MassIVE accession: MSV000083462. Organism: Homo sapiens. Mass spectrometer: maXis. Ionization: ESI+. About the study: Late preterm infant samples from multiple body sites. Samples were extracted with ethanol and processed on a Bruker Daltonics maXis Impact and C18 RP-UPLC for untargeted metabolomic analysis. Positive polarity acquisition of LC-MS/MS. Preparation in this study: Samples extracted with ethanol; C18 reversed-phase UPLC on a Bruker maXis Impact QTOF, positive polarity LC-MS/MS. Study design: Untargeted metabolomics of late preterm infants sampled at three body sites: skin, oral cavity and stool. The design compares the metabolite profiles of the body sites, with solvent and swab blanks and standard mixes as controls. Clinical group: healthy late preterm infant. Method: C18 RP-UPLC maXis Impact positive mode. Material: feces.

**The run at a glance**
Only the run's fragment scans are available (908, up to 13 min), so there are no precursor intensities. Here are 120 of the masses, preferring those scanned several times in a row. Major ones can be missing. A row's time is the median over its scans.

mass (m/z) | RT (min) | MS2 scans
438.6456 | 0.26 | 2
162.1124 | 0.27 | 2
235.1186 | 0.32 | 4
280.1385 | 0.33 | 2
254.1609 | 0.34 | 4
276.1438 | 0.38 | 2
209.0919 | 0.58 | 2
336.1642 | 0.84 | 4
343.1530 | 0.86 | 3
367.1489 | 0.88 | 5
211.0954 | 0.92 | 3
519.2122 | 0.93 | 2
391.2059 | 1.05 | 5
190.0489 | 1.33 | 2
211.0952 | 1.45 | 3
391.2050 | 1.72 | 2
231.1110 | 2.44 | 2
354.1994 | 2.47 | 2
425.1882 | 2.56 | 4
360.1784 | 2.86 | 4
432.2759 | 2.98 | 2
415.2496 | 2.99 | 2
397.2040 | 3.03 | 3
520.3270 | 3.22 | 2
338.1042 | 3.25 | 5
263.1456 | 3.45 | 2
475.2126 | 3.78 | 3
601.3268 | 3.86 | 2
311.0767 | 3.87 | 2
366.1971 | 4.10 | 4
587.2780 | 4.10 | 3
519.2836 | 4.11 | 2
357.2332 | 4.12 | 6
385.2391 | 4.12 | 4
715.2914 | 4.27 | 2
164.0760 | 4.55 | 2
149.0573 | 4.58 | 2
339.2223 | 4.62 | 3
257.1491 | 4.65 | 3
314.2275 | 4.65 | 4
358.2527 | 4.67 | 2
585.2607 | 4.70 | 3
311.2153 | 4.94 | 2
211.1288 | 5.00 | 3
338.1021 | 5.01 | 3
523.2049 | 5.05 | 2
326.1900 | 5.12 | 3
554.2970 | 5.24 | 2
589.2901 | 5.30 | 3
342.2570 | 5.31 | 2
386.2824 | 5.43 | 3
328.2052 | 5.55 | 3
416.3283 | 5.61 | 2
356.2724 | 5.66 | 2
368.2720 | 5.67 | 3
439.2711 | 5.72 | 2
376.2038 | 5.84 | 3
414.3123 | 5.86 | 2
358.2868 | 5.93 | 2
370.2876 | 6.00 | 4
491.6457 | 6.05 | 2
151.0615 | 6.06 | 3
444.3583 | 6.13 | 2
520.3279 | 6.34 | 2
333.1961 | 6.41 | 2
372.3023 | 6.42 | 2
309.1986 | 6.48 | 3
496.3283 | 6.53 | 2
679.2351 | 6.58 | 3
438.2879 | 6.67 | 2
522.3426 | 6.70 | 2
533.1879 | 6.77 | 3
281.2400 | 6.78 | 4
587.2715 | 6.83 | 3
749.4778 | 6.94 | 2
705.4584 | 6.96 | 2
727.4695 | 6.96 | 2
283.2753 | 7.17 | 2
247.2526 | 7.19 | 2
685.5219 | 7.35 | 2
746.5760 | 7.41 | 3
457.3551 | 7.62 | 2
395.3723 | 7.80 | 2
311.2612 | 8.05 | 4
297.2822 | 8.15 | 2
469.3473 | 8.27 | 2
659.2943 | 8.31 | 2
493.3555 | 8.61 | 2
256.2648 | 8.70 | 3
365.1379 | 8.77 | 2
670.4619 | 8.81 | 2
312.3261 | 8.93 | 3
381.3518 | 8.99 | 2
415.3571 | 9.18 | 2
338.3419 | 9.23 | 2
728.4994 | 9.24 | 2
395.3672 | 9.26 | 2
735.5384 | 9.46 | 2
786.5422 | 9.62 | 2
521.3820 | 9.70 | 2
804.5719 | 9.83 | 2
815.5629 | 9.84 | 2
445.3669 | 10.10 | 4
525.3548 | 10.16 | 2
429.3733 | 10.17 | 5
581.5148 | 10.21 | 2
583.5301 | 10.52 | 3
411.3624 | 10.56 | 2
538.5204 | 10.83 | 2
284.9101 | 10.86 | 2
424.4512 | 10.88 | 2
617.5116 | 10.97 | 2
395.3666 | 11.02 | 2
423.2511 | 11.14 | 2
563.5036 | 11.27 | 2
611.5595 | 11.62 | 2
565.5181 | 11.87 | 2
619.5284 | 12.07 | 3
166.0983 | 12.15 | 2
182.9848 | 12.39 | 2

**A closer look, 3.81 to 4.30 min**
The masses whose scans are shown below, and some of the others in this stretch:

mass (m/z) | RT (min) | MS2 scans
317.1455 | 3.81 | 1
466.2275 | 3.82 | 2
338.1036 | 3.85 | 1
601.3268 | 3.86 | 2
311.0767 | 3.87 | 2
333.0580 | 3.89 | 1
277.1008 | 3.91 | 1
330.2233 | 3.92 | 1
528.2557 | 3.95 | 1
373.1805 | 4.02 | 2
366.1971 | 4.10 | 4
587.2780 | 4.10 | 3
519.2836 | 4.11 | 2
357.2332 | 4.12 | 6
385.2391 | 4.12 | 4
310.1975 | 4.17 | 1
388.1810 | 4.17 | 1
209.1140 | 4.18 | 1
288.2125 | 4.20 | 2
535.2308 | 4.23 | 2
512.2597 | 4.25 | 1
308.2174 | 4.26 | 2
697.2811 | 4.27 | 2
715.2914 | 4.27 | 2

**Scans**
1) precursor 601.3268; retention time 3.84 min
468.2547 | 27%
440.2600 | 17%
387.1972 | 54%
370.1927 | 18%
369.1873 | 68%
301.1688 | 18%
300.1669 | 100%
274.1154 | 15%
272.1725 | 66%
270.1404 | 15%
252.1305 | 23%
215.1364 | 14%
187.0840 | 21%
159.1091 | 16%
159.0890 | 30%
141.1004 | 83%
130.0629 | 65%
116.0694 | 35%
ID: By mass alone: 116.0694 C5H10NO2+. No confident formula. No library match.

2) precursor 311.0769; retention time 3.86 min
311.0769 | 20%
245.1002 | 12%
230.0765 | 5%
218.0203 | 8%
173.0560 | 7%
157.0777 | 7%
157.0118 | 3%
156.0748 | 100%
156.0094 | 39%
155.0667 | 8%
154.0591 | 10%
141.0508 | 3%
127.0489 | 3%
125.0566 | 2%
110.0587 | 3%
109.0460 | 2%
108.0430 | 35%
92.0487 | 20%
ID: Tentatively Sulfadimethoxine, COc1cc(NS(=O)(=O)c2ccc(N)cc2)nc(OC)n1 or a related isomer (C12H14N4O4S, [M+H]+). This scan alone may not settle the call. (p = 0.63).
Ranked candidates for C12H14N4O4S [M+H]+:
  Sulfadimethoxine, COc1cc(NS(=O)(=O)c2ccc(N)cc2)nc(OC)n1: 0.24
  Sulfadoxine, COc1ncnc(NS(=O)(=O)c2ccc(N)cc2)c1OC: 0.07
  sulphamoprine, COc1cc(OC)nc(NS(=O)(=O)c2ccc(N)cc2)n1: 0.03
  other: 0.66

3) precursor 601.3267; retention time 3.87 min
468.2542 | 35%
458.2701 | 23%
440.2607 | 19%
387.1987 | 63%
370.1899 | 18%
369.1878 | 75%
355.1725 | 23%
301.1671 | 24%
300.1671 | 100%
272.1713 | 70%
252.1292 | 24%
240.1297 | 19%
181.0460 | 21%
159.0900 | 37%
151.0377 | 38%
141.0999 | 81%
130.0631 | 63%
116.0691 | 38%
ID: By mass alone: 116.0691 C5H10NO2+. No confident formula. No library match.

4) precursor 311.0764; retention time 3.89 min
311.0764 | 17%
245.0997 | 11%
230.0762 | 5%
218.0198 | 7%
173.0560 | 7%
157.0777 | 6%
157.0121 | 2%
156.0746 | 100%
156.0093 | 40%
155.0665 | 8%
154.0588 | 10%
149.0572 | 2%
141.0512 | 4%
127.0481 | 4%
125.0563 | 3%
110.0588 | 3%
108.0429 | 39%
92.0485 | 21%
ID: Ion formula probably C12H15N4O4S+. This scan alone may not settle the call. Much of the strong signal is not assigned to this ion.

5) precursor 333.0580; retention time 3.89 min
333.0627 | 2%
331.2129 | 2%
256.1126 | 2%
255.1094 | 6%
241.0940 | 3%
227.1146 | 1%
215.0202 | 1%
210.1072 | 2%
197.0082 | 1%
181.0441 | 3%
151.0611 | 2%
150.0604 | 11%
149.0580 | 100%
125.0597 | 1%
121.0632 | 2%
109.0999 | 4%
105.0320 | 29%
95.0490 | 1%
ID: Elutes with scan 2, and together they fit one molecule, C12H14N4O4S, as [M+H]+ there and [M+Na]+ here. Tentatively Sulfadimethoxine, COc1cc(NS(=O)(=O)c2ccc(N)cc2)nc(OC)n1 (C12H14N4O4S, [M+Na]+). (p = 0.70) Likely class: Benzene and substituted derivatives. This ion alone may not settle the call.

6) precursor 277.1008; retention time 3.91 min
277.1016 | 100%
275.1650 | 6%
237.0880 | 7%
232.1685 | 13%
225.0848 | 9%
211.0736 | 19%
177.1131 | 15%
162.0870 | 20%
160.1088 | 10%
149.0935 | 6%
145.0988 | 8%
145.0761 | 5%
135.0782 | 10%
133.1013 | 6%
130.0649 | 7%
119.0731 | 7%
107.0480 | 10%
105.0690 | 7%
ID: Ion formula probably C13H18NaO5+. This scan alone may not settle the call. (p = 0.67)

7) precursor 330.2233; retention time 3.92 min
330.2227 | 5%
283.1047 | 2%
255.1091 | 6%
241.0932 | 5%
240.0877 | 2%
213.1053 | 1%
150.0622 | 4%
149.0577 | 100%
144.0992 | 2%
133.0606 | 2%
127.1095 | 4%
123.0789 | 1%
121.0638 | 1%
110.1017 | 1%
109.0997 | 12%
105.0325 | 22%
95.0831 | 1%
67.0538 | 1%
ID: Ion formula probably C17H32NO5+. This scan alone may not settle the call. (p = 0.63)

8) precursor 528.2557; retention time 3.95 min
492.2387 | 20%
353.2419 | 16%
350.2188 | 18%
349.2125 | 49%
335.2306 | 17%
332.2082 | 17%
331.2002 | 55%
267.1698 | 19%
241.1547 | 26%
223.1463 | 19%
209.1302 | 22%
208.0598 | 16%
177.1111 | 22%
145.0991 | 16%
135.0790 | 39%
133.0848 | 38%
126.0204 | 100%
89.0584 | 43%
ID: Neutral losses: 2 H2O to 492.2387. Ion formula probably C26H42NO8S+. This scan alone may not settle the call. (p = 0.74)

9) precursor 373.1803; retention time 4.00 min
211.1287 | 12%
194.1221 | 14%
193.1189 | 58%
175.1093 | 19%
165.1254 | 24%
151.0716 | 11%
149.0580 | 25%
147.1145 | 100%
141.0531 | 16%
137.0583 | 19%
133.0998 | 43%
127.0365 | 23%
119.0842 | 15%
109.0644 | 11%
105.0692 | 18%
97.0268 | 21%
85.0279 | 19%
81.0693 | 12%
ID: Neutral losses: C6H10O5 to 211.1287, C6H12O6 to 193.1189. Assigned ions: 165.1254 C11H17O+, 149.0580 C9H9O2+, 137.0583 C8H9O2+, 133.0998 C10H13+, 97.0268 C5H5O2+, 85.0279 C4H5O2+. The ion is C18H29O8+. Much of the strong signal is not assigned to this ion.

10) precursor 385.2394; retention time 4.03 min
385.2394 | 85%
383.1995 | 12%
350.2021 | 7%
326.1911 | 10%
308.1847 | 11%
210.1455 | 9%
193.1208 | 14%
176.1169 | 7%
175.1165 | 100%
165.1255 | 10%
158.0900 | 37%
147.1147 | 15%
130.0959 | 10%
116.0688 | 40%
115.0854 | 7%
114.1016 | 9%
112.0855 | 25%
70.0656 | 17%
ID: Fragment formulas: 308.1847 C17H26NO4+, 112.0855 C5H10N3+, 70.0656 C4H8N+. Likely formula C18H32N4O5 ([M+H]+, ion C18H33N4O5+).

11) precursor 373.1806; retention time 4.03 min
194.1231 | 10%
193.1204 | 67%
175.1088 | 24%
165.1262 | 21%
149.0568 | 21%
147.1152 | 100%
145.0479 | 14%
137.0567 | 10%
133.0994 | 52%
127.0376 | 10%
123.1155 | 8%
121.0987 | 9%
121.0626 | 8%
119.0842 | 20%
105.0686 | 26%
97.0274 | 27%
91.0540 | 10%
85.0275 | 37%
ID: Neutral losses: C6H12O6 to 193.1204. The ion is C18H29O8+. This scan alone may not settle the call. (p = 0.92)

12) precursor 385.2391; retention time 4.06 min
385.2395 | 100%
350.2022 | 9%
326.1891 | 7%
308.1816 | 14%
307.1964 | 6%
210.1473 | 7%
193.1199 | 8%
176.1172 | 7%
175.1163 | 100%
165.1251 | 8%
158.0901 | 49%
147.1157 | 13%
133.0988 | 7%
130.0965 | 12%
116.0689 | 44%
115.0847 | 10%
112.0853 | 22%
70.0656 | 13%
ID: Likely formula C18H32N4O5 ([M+H]+, ion C18H33N4O5+).

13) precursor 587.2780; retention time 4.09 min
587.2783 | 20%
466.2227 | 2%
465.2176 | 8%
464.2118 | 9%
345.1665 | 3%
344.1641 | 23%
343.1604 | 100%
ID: Likely formula C33H38N4O6 ([M+H]+, ion C33H39N4O6+). (p = 0.88). Likely class: Tetrapyrroles and derivatives. This scan alone may not settle the call.
Ranked candidates for C33H38N4O6 [M+H]+:
  C=CC1=C(C)C(Cc2[nH]c(C=C3N=C(CC4NC(=O)C(C)=C4C=C)C(C)=C3CCC(=O)O)c(CCC(=O)O)c2C)NC1=O (in silico): 0.11
  other: 0.89

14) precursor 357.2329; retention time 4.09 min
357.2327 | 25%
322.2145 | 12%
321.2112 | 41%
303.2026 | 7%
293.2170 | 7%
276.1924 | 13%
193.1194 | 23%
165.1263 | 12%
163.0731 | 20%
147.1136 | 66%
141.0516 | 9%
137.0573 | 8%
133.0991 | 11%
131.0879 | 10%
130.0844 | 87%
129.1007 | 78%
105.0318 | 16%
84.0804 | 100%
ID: Neutral losses: 2 H2O to 321.2112. Peaks explained: 147.1136 C6H15N2O2+, 130.0844 C6H12NO2+, 129.1007 C6H13N2O+, 84.0804 C5H10N+. Likely formula C18H32N2O5 ([M+H]+, ion C18H33N2O5+). (p = 0.71)

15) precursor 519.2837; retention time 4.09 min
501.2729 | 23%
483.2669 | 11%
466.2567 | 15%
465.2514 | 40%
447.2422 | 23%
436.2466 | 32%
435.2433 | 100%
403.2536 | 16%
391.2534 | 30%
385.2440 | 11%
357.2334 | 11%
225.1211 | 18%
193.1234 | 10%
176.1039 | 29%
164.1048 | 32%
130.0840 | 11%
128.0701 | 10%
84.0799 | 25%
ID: Neutral losses: H2O to 501.2729, 2 H2O to 483.2669, 3 H2O to 465.2514, C6H10O5 to 357.2334. Ion formula probably C24H43N2O10+. (p = 0.69)

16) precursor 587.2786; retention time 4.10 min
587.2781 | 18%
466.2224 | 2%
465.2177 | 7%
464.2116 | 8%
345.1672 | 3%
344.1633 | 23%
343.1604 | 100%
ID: Likely formula C33H38N4O6 ([M+H]+, ion C33H39N4O6+). (p = 0.88). Likely class: Tetrapyrroles and derivatives. This scan alone may not settle the call.
Ranked candidates for C33H38N4O6 [M+H]+:
  C=CC1=C(C)C(Cc2[nH]c(C=C3N=C(CC4NC(=O)C(C)=C4C=C)C(C)=C3CCC(=O)O)c(CCC(=O)O)c2C)NC1=O (in silico): 0.11
  other: 0.89

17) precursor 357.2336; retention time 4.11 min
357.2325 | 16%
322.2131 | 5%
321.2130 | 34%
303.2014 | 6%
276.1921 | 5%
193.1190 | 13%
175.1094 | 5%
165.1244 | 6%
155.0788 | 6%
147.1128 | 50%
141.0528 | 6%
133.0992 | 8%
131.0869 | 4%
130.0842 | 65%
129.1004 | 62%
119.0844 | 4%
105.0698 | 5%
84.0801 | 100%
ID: Neutral losses: 2 H2O to 321.2130. Fragment formulas: 129.1004 C6H13N2O+, 84.0801 C5H10N+. Likely formula C18H32N2O5 ([M+H]+, ion C18H33N2O5+). (p = 0.71)

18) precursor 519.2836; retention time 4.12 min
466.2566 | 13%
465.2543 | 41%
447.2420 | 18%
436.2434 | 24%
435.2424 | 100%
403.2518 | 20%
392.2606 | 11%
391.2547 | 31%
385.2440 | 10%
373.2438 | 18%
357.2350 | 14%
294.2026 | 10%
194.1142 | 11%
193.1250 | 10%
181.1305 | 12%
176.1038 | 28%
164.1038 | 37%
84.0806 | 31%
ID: Neutral losses: 3 H2O to 465.2543, C6H10O5 to 357.2350. Fragments: 465.2543 C24H37N2O7+, 84.0806 C5H10N+. Ion formula probably C24H43N2O10+. (p = 0.69)

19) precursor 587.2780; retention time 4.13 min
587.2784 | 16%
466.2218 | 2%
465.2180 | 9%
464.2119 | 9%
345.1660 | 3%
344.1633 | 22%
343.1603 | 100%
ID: Likely formula C33H38N4O6 ([M+H]+, ion C33H39N4O6+). (p = 0.90). Likely class: Tetrapyrroles and derivatives. This scan alone may not settle the call.
Ranked candidates for C33H38N4O6 [M+H]+:
  C=CC1=C(C)C(Cc2[nH]c(C=C3N=C(CC4NC(=O)C(C)=C4C=C)C(C)=C3CCC(=O)O)c(CCC(=O)O)c2C)NC1=O (in silico): 0.12
  other: 0.88

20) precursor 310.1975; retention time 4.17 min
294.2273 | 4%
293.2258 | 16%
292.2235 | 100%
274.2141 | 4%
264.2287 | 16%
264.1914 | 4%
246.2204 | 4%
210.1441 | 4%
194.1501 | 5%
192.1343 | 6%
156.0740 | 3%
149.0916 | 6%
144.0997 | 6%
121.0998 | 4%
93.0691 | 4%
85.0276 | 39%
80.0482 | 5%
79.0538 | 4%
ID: Ion formula probably C17H28NO4+. This scan alone may not settle the call. Much of the strong signal is not assigned to this ion.

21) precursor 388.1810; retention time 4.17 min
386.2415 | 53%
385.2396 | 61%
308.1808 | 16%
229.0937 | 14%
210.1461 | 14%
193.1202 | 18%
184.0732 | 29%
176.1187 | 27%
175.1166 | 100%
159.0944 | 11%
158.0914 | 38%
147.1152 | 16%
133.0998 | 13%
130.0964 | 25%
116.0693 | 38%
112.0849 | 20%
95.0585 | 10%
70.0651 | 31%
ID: Ion formula probably C18H27N3NaO5+. This ion alone may not settle the call.

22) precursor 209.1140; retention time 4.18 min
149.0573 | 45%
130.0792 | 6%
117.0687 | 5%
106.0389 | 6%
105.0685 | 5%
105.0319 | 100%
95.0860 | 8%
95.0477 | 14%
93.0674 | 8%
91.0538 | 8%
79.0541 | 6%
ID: Ion formula probably C10H18NaO3+. The call may need more than this one scan. (p = 0.61)

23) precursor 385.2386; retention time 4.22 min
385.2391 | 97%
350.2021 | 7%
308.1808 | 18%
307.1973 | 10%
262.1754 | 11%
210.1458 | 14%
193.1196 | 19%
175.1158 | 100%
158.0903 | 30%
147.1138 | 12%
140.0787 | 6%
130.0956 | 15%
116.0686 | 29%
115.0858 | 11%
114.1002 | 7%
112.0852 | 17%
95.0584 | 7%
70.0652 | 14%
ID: By mass alone: 130.0956 C5H12N3O+, 115.0858 C5H11N2O+, 70.0652 C4H8N+. No confident formula. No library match.

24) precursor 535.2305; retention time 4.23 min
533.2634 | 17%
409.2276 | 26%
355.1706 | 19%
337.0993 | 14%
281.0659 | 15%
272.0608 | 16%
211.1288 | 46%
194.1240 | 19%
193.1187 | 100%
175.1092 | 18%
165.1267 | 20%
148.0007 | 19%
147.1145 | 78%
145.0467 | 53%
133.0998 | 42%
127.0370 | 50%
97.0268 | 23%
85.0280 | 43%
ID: Neutral losses: C6H12O6 to 355.1706, C12H20O10 to 211.1288. No confident formula. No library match.

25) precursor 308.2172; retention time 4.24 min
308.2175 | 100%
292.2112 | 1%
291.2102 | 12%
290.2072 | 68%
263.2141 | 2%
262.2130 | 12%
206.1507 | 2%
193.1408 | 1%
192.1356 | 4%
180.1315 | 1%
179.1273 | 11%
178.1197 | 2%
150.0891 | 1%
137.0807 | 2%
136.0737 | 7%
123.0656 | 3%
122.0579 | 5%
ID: Neutral losses: H2O to 290.2072, CH2O2 to 262.2130. No confident formula. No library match.

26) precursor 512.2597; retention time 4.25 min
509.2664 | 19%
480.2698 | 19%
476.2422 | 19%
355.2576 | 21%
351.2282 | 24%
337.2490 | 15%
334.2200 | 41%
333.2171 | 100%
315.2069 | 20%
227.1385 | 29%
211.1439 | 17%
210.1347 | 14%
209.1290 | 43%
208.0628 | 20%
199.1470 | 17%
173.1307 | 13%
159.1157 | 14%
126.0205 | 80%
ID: Neutral losses: 2 H2O to 476.2422. No confident formula. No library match.

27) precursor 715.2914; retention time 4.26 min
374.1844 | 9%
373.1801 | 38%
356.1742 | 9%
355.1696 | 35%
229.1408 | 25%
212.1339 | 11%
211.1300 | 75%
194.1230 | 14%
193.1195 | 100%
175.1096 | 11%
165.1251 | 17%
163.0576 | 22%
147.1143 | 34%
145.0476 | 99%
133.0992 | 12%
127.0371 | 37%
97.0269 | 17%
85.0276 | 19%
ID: No confident formula. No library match.

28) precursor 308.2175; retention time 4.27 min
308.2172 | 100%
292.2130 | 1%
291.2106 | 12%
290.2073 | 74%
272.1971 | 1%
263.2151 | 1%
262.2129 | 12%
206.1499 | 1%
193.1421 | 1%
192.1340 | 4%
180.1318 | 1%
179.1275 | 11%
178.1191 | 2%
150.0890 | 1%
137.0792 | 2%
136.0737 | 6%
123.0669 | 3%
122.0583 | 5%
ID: Neutral losses: H2O to 290.2073, CH2O2 to 262.2129. No confident formula. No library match.

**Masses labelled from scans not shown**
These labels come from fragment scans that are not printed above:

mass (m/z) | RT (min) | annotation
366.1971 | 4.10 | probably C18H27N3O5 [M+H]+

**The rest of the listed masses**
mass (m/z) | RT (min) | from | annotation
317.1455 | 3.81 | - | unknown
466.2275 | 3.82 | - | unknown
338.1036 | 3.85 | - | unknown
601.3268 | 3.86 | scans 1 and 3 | unknown
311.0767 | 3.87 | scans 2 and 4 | tentatively Sulfadimethoxine or an isomer, C12H14N4O4S [M+H]+, often an added standard
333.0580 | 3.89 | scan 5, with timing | probably [M+Na]+ of the molecule that gives 311.0767 (tentatively Sulfadimethoxine or an isomer), often an added standard
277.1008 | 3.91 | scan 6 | tentatively C13H18NaO5+
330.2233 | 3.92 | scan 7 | tentatively C17H32NO5+
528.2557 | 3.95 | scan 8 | tentatively C26H42NO8S+
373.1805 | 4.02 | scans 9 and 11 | probably C18H29O8+ (the spectrum may be mixed)
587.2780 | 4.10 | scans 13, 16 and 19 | probably C33H38N4O6 [M+H]+
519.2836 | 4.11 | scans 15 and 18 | tentatively C24H43N2O10+
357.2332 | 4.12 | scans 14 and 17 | probably C18H32N2O5 [M+H]+
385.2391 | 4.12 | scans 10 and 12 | probably C18H32N4O5 [M+H]+
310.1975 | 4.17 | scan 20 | tentatively C17H28NO4+ (the spectrum may be mixed)
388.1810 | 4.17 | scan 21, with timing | probably [M+Na]+ of the molecule that gives 366.1971 (C18H27N3O5)
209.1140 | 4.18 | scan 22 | tentatively C10H18NaO3+
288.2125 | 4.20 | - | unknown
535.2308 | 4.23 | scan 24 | unknown
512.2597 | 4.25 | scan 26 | unknown
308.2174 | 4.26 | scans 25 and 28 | unknown
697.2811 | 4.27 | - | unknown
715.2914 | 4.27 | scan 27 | unknown

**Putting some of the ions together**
- At 3.87 min, 2 masses probably come from one molecule, tentatively Sulfadimethoxine or an isomer (C12H14N4O4S), often an added standard: 311.0767 [M+H]+ and 333.0580 [M+Na]+.
- At 4.10 min, 2 masses probably come from one molecule, C18H27N3O5: 366.1971 [M+H]+ and 388.1810 [M+Na]+.